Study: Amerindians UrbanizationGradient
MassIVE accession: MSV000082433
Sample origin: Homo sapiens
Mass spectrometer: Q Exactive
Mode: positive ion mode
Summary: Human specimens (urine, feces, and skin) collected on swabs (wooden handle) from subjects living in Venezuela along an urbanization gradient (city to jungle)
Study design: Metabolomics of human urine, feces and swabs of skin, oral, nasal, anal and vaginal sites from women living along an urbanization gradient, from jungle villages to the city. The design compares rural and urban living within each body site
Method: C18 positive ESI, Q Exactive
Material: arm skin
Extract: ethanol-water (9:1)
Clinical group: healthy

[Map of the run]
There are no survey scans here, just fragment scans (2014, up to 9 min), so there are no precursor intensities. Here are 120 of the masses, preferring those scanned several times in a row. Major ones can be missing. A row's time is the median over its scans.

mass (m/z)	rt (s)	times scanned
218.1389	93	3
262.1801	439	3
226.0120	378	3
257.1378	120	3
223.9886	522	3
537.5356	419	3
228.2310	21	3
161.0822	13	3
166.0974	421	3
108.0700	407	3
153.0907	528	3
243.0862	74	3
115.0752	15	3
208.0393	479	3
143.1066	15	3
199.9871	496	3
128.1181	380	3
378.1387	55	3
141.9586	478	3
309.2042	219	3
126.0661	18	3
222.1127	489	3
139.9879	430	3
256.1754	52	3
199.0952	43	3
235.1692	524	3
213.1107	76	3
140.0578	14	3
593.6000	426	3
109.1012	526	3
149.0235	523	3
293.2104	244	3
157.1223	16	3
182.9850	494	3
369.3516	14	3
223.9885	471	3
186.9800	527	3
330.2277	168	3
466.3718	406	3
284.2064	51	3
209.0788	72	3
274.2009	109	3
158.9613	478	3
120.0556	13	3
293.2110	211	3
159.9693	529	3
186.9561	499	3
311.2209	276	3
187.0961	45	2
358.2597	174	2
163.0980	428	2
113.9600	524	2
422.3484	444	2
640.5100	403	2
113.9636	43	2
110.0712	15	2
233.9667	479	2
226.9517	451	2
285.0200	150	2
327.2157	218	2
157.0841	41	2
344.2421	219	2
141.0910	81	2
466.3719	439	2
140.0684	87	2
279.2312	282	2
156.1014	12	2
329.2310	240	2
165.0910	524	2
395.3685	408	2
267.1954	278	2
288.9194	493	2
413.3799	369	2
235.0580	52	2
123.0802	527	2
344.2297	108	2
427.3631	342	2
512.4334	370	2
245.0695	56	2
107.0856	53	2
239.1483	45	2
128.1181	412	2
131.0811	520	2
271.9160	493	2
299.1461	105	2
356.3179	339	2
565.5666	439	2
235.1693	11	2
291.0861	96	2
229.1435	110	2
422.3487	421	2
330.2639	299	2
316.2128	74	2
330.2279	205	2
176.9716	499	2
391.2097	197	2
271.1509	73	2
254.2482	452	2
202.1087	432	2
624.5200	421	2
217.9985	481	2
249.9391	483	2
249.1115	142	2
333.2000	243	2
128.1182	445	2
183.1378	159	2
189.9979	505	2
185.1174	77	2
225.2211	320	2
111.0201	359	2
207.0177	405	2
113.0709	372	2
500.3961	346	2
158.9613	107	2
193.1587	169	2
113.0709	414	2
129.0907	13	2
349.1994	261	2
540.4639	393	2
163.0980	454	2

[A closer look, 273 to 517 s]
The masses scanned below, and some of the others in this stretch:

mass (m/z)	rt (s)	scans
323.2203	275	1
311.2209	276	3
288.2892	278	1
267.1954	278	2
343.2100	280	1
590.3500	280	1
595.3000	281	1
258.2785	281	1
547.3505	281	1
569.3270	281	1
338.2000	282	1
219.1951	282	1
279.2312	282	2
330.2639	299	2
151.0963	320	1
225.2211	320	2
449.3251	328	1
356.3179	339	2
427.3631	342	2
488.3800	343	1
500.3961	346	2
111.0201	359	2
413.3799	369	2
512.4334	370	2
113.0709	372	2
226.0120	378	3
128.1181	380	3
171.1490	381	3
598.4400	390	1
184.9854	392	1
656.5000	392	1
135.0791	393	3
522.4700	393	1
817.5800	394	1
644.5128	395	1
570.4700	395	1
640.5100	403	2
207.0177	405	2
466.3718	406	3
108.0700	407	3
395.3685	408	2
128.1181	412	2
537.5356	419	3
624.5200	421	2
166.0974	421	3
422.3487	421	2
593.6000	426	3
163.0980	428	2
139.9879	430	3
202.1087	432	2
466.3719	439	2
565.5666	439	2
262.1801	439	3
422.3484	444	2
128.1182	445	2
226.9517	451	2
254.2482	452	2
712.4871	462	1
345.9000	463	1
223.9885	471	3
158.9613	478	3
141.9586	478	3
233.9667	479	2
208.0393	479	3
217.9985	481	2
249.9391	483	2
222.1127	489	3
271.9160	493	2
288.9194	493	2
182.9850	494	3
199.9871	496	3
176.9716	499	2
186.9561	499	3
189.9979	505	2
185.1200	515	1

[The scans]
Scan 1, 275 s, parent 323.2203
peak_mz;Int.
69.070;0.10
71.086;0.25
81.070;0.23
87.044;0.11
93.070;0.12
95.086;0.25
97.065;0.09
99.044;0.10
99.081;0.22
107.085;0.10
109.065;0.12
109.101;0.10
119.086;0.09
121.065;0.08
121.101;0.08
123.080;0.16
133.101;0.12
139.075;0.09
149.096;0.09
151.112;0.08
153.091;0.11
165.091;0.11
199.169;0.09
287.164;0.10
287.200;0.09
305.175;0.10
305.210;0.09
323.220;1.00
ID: The ion is C19H31O4+.
Assigned peaks: 323.220 C19H31O4+ (precursor); 305.210 C19H29O3+ (H2O lost); 287.200 C19H27O2+ (2 H2O lost); 199.169 C12H23O2+; 165.091 C10H13O2+; 153.091 C9H13O2+; 151.112 C10H15O+; 149.096 C10H13O+; 139.075 C8H11O2+; 121.065 C8H9O+; 119.086 C9H11+; 109.101 C8H13+; 109.065 C7H9O+; 107.085 C8H11+; 99.081 C6H11O+; 99.044 C5H7O2+; 97.065 C6H9O+; 95.086 C7H11+; 93.070 C7H9+; 87.044 C4H7O2+; 81.070 C6H9+; 71.086 C5H11+; 69.070 C5H9+

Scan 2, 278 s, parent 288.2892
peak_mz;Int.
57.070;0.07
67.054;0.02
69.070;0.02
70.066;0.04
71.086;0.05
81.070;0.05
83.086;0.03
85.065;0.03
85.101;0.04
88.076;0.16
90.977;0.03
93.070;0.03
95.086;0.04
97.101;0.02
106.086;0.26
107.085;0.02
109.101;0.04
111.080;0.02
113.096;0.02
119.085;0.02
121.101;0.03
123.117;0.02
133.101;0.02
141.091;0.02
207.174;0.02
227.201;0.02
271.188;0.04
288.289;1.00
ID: The ion is C17H38NO2+.
Assigned peaks: 288.289 C17H38NO2+ (precursor); 123.117 C9H15+; 113.096 C7H13O+; 111.080 C7H11O+; 109.101 C8H13+; 107.085 C8H11+; 97.101 C7H13+; 95.086 C7H11+; 93.070 C7H9+; 85.101 C6H13+; 85.065 C5H9O+; 83.086 C6H11+; 81.070 C6H9+; 71.086 C5H11+; 69.070 C5H9+; 67.054 C5H7+; 57.070 C4H9+

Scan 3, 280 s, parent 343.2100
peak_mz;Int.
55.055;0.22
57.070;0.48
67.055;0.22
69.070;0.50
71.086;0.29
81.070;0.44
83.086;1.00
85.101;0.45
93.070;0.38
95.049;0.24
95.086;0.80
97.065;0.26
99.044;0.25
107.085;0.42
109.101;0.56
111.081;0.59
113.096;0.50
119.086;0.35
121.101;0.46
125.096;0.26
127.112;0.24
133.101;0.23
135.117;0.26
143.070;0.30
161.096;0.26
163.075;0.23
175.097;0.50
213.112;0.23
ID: Best ion formula, uncertain: C18H31O6+. A better scan would help confirm this.
Assigned peaks: 213.112 C11H17O4+; 175.097 C8H15O4+; 163.075 C10H11O2+; 161.096 C11H13O+; 143.070 C7H11O3+; 135.117 C10H15+; 127.112 C8H15O+; 119.086 C9H11+; 113.096 C7H13O+; 111.081 C7H11O+; 109.101 C8H13+; 107.085 C8H11+; 99.044 C5H7O2+; 97.065 C6H9O+; 95.086 C7H11+; 95.049 C6H7O+; 93.070 C7H9+; 85.101 C6H13+; 83.086 C6H11+; 81.070 C6H9+; 71.086 C5H11+; 69.070 C5H9+; 67.055 C5H7+; 57.070 C4H9+; 55.055 C4H7+

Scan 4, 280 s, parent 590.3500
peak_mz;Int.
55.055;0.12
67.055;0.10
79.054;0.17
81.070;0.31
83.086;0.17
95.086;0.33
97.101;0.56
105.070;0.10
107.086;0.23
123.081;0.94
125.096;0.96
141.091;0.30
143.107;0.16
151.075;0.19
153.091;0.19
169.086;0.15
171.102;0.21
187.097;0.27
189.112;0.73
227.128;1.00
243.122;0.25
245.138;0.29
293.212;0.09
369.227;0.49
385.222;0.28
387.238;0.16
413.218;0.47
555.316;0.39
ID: Best ion formula, uncertain: C29H52NO11+.
Assigned peaks: 555.316 C29H47O10+ (H2O + NH3 lost); 413.218 C21H33O8+; 387.238 C20H35O7+; 385.222 C20H33O7+; 369.227 C20H33O6+; 293.212 C18H29O3+; 245.138 C12H21O5+; 243.122 C12H19O5+; 227.128 C12H19O4+; 189.112 C9H17O4+; 187.097 C9H15O4+; 171.102 C9H15O3+; 169.086 C9H13O3+; 153.091 C9H13O2+; 151.075 C9H11O2+; 143.107 C8H15O2+; 141.091 C8H13O2+; 107.086 C8H11+; 105.070 C8H9+; 97.101 C7H13+; 95.086 C7H11+; 83.086 C6H11+; 81.070 C6H9+; 79.054 C6H7+; 67.055 C5H7+; 55.055 C4H7+

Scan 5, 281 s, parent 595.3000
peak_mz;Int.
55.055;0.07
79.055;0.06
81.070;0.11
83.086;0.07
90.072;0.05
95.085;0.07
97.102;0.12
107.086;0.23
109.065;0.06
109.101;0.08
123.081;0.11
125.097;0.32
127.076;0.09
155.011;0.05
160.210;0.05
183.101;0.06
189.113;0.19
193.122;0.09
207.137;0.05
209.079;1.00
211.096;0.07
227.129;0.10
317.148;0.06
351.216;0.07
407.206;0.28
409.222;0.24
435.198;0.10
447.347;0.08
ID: By mass alone: 127.076 C7H11O2+, 109.101 C8H13+, 109.065 C7H9O+, 107.086 C8H11+, 97.102 C7H13+, 95.085 C7H11+, 83.086 C6H11+, 81.070 C6H9+, 79.055 C6H7+, 55.055 C4H7+.

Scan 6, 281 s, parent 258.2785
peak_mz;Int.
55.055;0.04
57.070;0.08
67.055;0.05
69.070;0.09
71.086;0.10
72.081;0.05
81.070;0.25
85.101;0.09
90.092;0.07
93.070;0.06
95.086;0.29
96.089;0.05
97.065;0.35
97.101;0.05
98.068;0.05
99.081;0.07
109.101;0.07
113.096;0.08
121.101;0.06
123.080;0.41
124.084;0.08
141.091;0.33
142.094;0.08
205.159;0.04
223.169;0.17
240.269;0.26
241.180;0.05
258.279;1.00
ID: The ion is C16H36NO+.

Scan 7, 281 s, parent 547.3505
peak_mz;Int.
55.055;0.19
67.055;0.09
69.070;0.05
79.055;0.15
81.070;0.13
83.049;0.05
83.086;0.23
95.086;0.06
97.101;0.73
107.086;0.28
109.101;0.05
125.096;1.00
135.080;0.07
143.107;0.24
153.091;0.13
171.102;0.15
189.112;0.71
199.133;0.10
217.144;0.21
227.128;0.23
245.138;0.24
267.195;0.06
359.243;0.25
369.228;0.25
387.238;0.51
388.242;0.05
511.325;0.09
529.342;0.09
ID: Ion C28H51O10+, likely [M+H]+ of C28H50O10; structure open.
Assigned peaks: 511.325 C28H47O8+ (2 H2O lost); 387.238 C20H35O7+; 369.228 C20H33O6+; 359.243 C19H35O6+; 267.195 C16H27O3+; 245.138 C12H21O5+; 227.128 C12H19O4+; 217.144 C11H21O4+; 199.133 C11H19O3+; 189.112 C9H17O4+; 171.102 C9H15O3+; 153.091 C9H13O2+; 143.107 C8H15O2+; 135.080 C9H11O+; 109.101 C8H13+; 107.086 C8H11+; 97.101 C7H13+; 95.086 C7H11+; 83.086 C6H11+; 83.049 C5H7O+; 81.070 C6H9+; 79.055 C6H7+; 69.070 C5H9+; 67.055 C5H7+; 55.055 C4H7+

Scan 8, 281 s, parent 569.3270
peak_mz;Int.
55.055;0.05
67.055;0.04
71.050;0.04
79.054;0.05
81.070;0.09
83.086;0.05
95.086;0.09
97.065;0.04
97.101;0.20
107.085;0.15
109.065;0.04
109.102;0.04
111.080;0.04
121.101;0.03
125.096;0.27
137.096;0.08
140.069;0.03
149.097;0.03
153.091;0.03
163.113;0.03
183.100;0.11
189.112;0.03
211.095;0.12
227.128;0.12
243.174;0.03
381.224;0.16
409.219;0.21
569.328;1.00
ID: Best ion formula, uncertain: C28H50NaO10+.
Assigned peaks: 569.328 C28H50NaO10+ (precursor); 409.219 C20H34NaO7+; 381.224 C19H34NaO6+; 243.174 C17H23O+; 227.128 C12H19O4+; 211.095 C9H16NaO4+; 189.112 C9H17O4+; 183.100 C8H16NaO3+; 163.113 C11H15O+; 153.091 C9H13O2+; 149.097 C10H13O+; 137.096 C9H13O+; 111.080 C7H11O+; 109.102 C8H13+; 109.065 C7H9O+; 107.085 C8H11+; 97.101 C7H13+; 97.065 C6H9O+; 95.086 C7H11+; 83.086 C6H11+; 81.070 C6H9+; 79.054 C6H7+; 71.050 C4H7O+; 67.055 C5H7+; 55.055 C4H7+

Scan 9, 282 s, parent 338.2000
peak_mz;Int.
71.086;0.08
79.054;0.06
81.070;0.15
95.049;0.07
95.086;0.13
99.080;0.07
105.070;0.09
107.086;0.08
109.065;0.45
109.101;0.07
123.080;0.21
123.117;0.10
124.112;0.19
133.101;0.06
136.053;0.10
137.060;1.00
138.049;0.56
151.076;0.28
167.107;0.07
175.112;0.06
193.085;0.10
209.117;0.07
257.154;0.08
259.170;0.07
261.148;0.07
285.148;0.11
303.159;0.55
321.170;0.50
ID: By mass alone: 124.112 C8H14N+, 123.117 C9H15+, 109.101 C8H13+, 107.086 C8H11+, 105.070 C8H9+, 95.086 C7H11+, 81.070 C6H9+, 79.054 C6H7+, 71.086 C5H11+.

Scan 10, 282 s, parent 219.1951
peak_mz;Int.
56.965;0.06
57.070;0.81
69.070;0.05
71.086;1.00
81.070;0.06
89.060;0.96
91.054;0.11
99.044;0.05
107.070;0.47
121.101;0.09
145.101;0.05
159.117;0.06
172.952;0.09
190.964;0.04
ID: Ion C12H27O3+, likely [M+H]+ of C12H26O3; structure open.
Assigned peaks: 107.070 C4H11O3+; 81.070 C6H9+; 71.086 C5H11+; 69.070 C5H9+; 57.070 C4H9+
Ranked candidates for C12H26O3 [M+H]+: 0.10 2-(2-octoxyethoxy)ethanol, CCCCCCCCOCCOCCO; 0.90 something else

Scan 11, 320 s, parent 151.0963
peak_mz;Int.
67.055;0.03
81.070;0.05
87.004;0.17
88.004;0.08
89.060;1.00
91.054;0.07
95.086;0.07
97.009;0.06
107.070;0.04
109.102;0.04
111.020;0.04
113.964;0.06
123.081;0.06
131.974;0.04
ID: The ion is C6H15O4+. Class: Organooxygen compounds. May be an in-source fragment.
Assigned peaks: 89.060 C4H9O2+ (C2H6O2 lost)

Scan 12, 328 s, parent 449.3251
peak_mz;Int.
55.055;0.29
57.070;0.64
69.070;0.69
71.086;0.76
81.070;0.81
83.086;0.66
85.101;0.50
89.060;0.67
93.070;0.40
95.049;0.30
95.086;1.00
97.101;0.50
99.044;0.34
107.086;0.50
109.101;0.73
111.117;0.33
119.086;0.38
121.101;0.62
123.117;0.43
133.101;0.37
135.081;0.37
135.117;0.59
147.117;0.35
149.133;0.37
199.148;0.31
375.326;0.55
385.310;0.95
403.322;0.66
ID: Best ion formula, uncertain: C27H45O5+.
Assigned peaks: 403.322 C26H43O3+ (CH2O2 lost); 385.310 C26H41O2+ (CH2O2 + H2O lost); 375.326 C25H43O2+ (C2H2O3 lost); 199.148 C15H19+; 149.133 C11H17+; 147.117 C11H15+; 135.117 C10H15+; 135.081 C9H11O+; 123.117 C9H15+; 119.086 C9H11+; 111.117 C8H15+; 109.101 C8H13+; 107.086 C8H11+; 99.044 C5H7O2+; 97.101 C7H13+; 95.086 C7H11+; 95.049 C6H7O+; 93.070 C7H9+; 85.101 C6H13+; 83.086 C6H11+; 81.070 C6H9+; 71.086 C5H11+; 69.070 C5H9+; 57.070 C4H9+; 55.055 C4H7+

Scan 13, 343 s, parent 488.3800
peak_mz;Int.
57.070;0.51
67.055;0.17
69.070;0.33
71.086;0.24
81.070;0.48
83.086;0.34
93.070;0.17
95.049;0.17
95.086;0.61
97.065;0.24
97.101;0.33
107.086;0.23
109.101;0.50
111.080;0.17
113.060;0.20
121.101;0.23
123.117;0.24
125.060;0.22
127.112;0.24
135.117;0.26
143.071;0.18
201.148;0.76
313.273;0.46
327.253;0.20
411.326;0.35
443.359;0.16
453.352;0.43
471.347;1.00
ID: Losses from the precursor: CH3NO to 443.359. By mass alone: 143.071 C7H11O3+, 135.117 C10H15+, 123.117 C9H15+, 109.101 C8H13+, 107.086 C8H11+, 97.101 C7H13+, 97.065 C6H9O+, 95.086 C7H11+, 93.070 C7H9+, 83.086 C6H11+, 81.070 C6H9+, 71.086 C5H11+, 69.070 C5H9+, 67.055 C5H7+, 57.070 C4H9+.

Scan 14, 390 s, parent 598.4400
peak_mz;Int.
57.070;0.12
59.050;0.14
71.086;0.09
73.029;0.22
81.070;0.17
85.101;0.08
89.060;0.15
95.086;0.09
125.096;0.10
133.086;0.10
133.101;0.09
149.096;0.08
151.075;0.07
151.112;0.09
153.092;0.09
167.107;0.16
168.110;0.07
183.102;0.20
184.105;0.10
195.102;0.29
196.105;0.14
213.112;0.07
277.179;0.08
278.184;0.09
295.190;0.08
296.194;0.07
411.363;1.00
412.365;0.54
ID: By mass alone: 95.086 C7H11+, 89.060 C4H9O2+, 85.101 C6H13+, 81.070 C6H9+, 73.029 C3H5O2+, 71.086 C5H11+, 59.050 C3H7O+, 57.070 C4H9+.

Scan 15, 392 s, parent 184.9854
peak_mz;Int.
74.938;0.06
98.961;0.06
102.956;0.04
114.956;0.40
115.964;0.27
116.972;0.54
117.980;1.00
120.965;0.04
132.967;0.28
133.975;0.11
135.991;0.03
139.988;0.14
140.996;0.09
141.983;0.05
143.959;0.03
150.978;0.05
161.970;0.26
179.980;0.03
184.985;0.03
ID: Reads as inorganic or metal-containing ion.

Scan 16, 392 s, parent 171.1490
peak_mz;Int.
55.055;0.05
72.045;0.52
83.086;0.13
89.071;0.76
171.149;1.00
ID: Ion C9H19N2O+, likely [M+H]+ of C9H18N2O; structure open.
Assigned peaks: 171.149 C9H19N2O+ (precursor); 89.071 C3H9N2O+ (C6H10 lost); 83.086 C6H11+ (C3H8N2O lost); 72.045 C3H6NO+ (C6H13N lost); 55.055 C4H7+
Ranked candidates for C9H18N2O [M+H]+: 0.28 3-Cyclohexyl-1,1-dimethylurea, CN(C)C(=O)NC1CCCCC1; 0.72 something else

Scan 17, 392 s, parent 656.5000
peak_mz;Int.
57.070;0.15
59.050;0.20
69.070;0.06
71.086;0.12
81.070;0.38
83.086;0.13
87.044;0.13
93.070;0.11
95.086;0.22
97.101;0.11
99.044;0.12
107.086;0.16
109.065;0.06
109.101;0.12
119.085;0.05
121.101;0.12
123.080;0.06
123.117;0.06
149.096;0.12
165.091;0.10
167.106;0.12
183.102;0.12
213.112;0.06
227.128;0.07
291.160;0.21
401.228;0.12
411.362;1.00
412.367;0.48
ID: By mass alone: 149.096 C10H13O+, 123.117 C9H15+, 119.085 C9H11+, 109.101 C8H13+, 107.086 C8H11+, 97.101 C7H13+, 95.086 C7H11+, 93.070 C7H9+, 87.044 C4H7O2+, 83.086 C6H11+, 81.070 C6H9+, 71.086 C5H11+, 69.070 C5H9+, 59.050 C3H7O+, 57.070 C4H9+. Tentative formulas, best first: C39H66N3O5+, score 0.13.

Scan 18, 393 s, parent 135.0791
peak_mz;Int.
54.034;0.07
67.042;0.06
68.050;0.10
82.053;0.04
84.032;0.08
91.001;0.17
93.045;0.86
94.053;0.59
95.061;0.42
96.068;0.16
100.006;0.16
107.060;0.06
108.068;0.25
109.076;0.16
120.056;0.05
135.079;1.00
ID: Losses from the precursor: HCN to 108.068. By mass alone: 107.060 C6H7N2+, 95.061 C5H7N2+, 93.045 C5H5N2+, 68.050 C4H6N+.

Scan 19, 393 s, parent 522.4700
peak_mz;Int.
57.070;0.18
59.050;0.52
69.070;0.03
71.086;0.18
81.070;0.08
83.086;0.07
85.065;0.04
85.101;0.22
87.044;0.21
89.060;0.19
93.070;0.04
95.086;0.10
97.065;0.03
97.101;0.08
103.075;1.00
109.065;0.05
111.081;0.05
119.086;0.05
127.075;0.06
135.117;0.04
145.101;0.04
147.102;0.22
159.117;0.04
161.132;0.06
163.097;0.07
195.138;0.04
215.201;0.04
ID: By mass alone: 161.132 C12H17+, 97.101 C7H13+, 95.086 C7H11+, 89.060 C4H9O2+, 87.044 C4H7O2+, 85.101 C6H13+, 83.086 C6H11+, 81.070 C6H9+, 71.086 C5H11+, 59.050 C3H7O+, 57.070 C4H9+. Often a marker: 89.060 (polyethylene glycol unit); isomers are possible.

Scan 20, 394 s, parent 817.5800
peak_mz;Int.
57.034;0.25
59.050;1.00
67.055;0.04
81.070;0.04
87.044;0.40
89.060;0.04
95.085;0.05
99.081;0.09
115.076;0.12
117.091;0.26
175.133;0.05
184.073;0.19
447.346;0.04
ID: Best ion formula, uncertain: C48H81O10+.
Assigned peaks: 175.133 C9H19O3+; 117.091 C6H13O2+; 115.076 C6H11O2+; 99.081 C6H11O+; 95.085 C7H11+; 87.044 C4H7O2+; 81.070 C6H9+; 59.050 C3H7O+; 57.034 C3H5O+

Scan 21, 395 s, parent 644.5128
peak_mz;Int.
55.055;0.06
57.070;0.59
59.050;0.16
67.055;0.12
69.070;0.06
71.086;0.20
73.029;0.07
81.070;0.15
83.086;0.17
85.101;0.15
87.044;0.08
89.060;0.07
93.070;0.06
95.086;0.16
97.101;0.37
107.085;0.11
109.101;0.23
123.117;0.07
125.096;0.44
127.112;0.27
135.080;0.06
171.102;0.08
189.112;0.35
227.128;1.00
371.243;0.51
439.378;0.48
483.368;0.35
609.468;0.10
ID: Ion C36H70NO8+, likely [M+NH4]+ of C36H66O8; structure open. Class: Glycerolipids.
Assigned peaks: 483.368 C28H51O6+; 439.378 C27H51O4+; 371.243 C20H35O6+; 227.128 C12H19O4+; 189.112 C9H17O4+; 171.102 C9H15O3+; 135.080 C9H11O+; 127.112 C8H15O+; 123.117 C9H15+; 109.101 C8H13+; 107.085 C8H11+; 97.101 C7H13+; 95.086 C7H11+; 93.070 C7H9+; 87.044 C4H7O2+; 85.101 C6H13+; 83.086 C6H11+; 81.070 C6H9+; 73.029 C3H5O2+; 71.086 C5H11+; 69.070 C5H9+; 67.055 C5H7+; 59.050 C3H7O+; 57.070 C4H9+; 55.055 C4H7+

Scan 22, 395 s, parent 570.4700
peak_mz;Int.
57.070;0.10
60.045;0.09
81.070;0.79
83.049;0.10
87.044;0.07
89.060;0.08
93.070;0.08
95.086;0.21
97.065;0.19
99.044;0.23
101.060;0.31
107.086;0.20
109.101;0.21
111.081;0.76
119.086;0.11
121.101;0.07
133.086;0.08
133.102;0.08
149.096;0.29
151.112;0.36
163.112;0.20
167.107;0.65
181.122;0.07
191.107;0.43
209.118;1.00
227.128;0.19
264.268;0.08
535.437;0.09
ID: By mass alone: 119.086 C9H11+, 109.101 C8H13+, 107.086 C8H11+, 101.060 C5H9O2+, 99.044 C5H7O2+, 97.065 C6H9O+, 95.086 C7H11+, 93.070 C7H9+, 89.060 C4H9O2+, 87.044 C4H7O2+, 83.049 C5H7O+, 81.070 C6H9+, 60.045 C2H6NO+, 57.070 C4H9+. Tentative formulas, best first: C33H64NO6+, score 0.45.

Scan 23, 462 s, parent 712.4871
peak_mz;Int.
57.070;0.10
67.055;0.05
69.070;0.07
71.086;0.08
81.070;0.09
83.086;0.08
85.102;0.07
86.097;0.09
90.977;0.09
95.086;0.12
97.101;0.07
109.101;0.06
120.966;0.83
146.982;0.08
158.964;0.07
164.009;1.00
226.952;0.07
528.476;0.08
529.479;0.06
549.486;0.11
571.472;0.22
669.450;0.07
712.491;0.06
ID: Ion C37H72NNaO8P+, likely [M+Na]+ of C37H72NO8P; structure open. Class: Glycerophospholipids.
Assigned peaks: 712.491 C37H72NNaO8P+ (precursor); 669.450 C35H67NaO8P+ (C2H5N lost); 571.472 C35H64NaO4+; 164.009 C2H8NNaO4P+; 146.982 C2H5NaO4P+; 109.101 C8H13+; 97.101 C7H13+; 95.086 C7H11+; 86.097 C5H12N+; 85.102 C6H13+; 83.086 C6H11+; 81.070 C6H9+; 71.086 C5H11+; 69.070 C5H9+; 67.055 C5H7+; 57.070 C4H9+

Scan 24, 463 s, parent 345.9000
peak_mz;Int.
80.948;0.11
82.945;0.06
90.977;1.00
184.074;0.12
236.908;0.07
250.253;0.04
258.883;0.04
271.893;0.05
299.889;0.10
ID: Reads as inorganic or metal-containing ion.

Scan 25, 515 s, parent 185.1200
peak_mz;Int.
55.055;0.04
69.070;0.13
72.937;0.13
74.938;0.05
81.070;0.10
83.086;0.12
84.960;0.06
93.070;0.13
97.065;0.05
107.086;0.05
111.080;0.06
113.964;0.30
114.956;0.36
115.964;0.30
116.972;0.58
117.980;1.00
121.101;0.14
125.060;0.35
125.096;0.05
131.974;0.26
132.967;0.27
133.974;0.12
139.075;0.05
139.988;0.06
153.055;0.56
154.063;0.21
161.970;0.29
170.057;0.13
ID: No confident match or formula.

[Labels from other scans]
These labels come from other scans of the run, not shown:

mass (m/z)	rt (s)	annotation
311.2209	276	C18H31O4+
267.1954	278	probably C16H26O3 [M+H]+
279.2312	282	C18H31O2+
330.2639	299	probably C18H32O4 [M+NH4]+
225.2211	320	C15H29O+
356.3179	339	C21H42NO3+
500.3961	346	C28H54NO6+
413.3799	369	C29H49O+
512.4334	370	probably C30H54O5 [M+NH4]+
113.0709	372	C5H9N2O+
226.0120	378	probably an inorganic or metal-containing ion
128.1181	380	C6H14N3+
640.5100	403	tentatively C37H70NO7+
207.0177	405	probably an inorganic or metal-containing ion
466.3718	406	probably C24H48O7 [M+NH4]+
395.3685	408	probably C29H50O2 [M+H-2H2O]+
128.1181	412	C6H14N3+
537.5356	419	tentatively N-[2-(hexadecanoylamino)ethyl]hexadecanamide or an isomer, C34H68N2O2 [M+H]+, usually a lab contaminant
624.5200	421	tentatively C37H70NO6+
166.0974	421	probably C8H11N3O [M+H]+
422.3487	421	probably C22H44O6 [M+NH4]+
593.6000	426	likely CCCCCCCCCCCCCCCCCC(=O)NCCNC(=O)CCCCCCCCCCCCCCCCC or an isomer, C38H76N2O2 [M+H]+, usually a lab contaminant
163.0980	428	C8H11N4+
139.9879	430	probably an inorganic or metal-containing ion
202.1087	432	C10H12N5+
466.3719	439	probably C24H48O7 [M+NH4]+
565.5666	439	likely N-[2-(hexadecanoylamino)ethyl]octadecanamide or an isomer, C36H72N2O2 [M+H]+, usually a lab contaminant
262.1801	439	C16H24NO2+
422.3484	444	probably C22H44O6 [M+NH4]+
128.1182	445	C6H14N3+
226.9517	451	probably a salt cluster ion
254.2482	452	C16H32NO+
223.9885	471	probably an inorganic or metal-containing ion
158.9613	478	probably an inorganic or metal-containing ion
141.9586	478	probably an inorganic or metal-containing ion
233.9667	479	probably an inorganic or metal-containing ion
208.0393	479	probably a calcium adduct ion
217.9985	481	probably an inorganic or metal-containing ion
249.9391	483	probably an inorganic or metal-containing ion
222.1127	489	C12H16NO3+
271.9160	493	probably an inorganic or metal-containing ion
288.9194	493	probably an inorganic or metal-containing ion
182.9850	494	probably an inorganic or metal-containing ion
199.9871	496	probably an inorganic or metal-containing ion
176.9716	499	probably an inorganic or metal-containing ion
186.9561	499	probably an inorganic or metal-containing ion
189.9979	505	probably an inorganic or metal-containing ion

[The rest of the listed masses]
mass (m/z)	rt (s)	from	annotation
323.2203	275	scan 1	C19H31O4+
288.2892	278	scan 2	C17H38NO2+
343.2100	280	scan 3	tentatively C18H31O6+
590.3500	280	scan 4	tentatively C29H52NO11+
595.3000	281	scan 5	unknown
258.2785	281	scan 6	probably C16H36NO+
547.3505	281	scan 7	probably C28H50O10 [M+H]+
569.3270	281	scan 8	tentatively C28H50NaO10+
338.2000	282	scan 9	unknown
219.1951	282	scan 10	probably C12H26O3 [M+H]+
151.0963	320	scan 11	C6H15O4+
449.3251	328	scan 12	tentatively C27H45O5+
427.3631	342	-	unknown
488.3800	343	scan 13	unknown
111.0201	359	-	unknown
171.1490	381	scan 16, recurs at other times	probably C9H18N2O [M+H]+ (perhaps background, or a peak's tail)
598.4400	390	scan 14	unknown
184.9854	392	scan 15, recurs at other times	probably an inorganic or metal-containing ion (perhaps background, or a peak's tail)
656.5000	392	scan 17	unknown
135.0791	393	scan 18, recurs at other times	unknown (perhaps background, or a peak's tail)
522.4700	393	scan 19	unknown
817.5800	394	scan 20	tentatively C48H81O10+
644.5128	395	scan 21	probably C36H66O8 [M+NH4]+
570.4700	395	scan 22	unknown
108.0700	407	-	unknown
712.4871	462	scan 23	probably C37H72NO8P [M+Na]+
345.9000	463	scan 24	probably an inorganic or metal-containing ion
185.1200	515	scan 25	unknown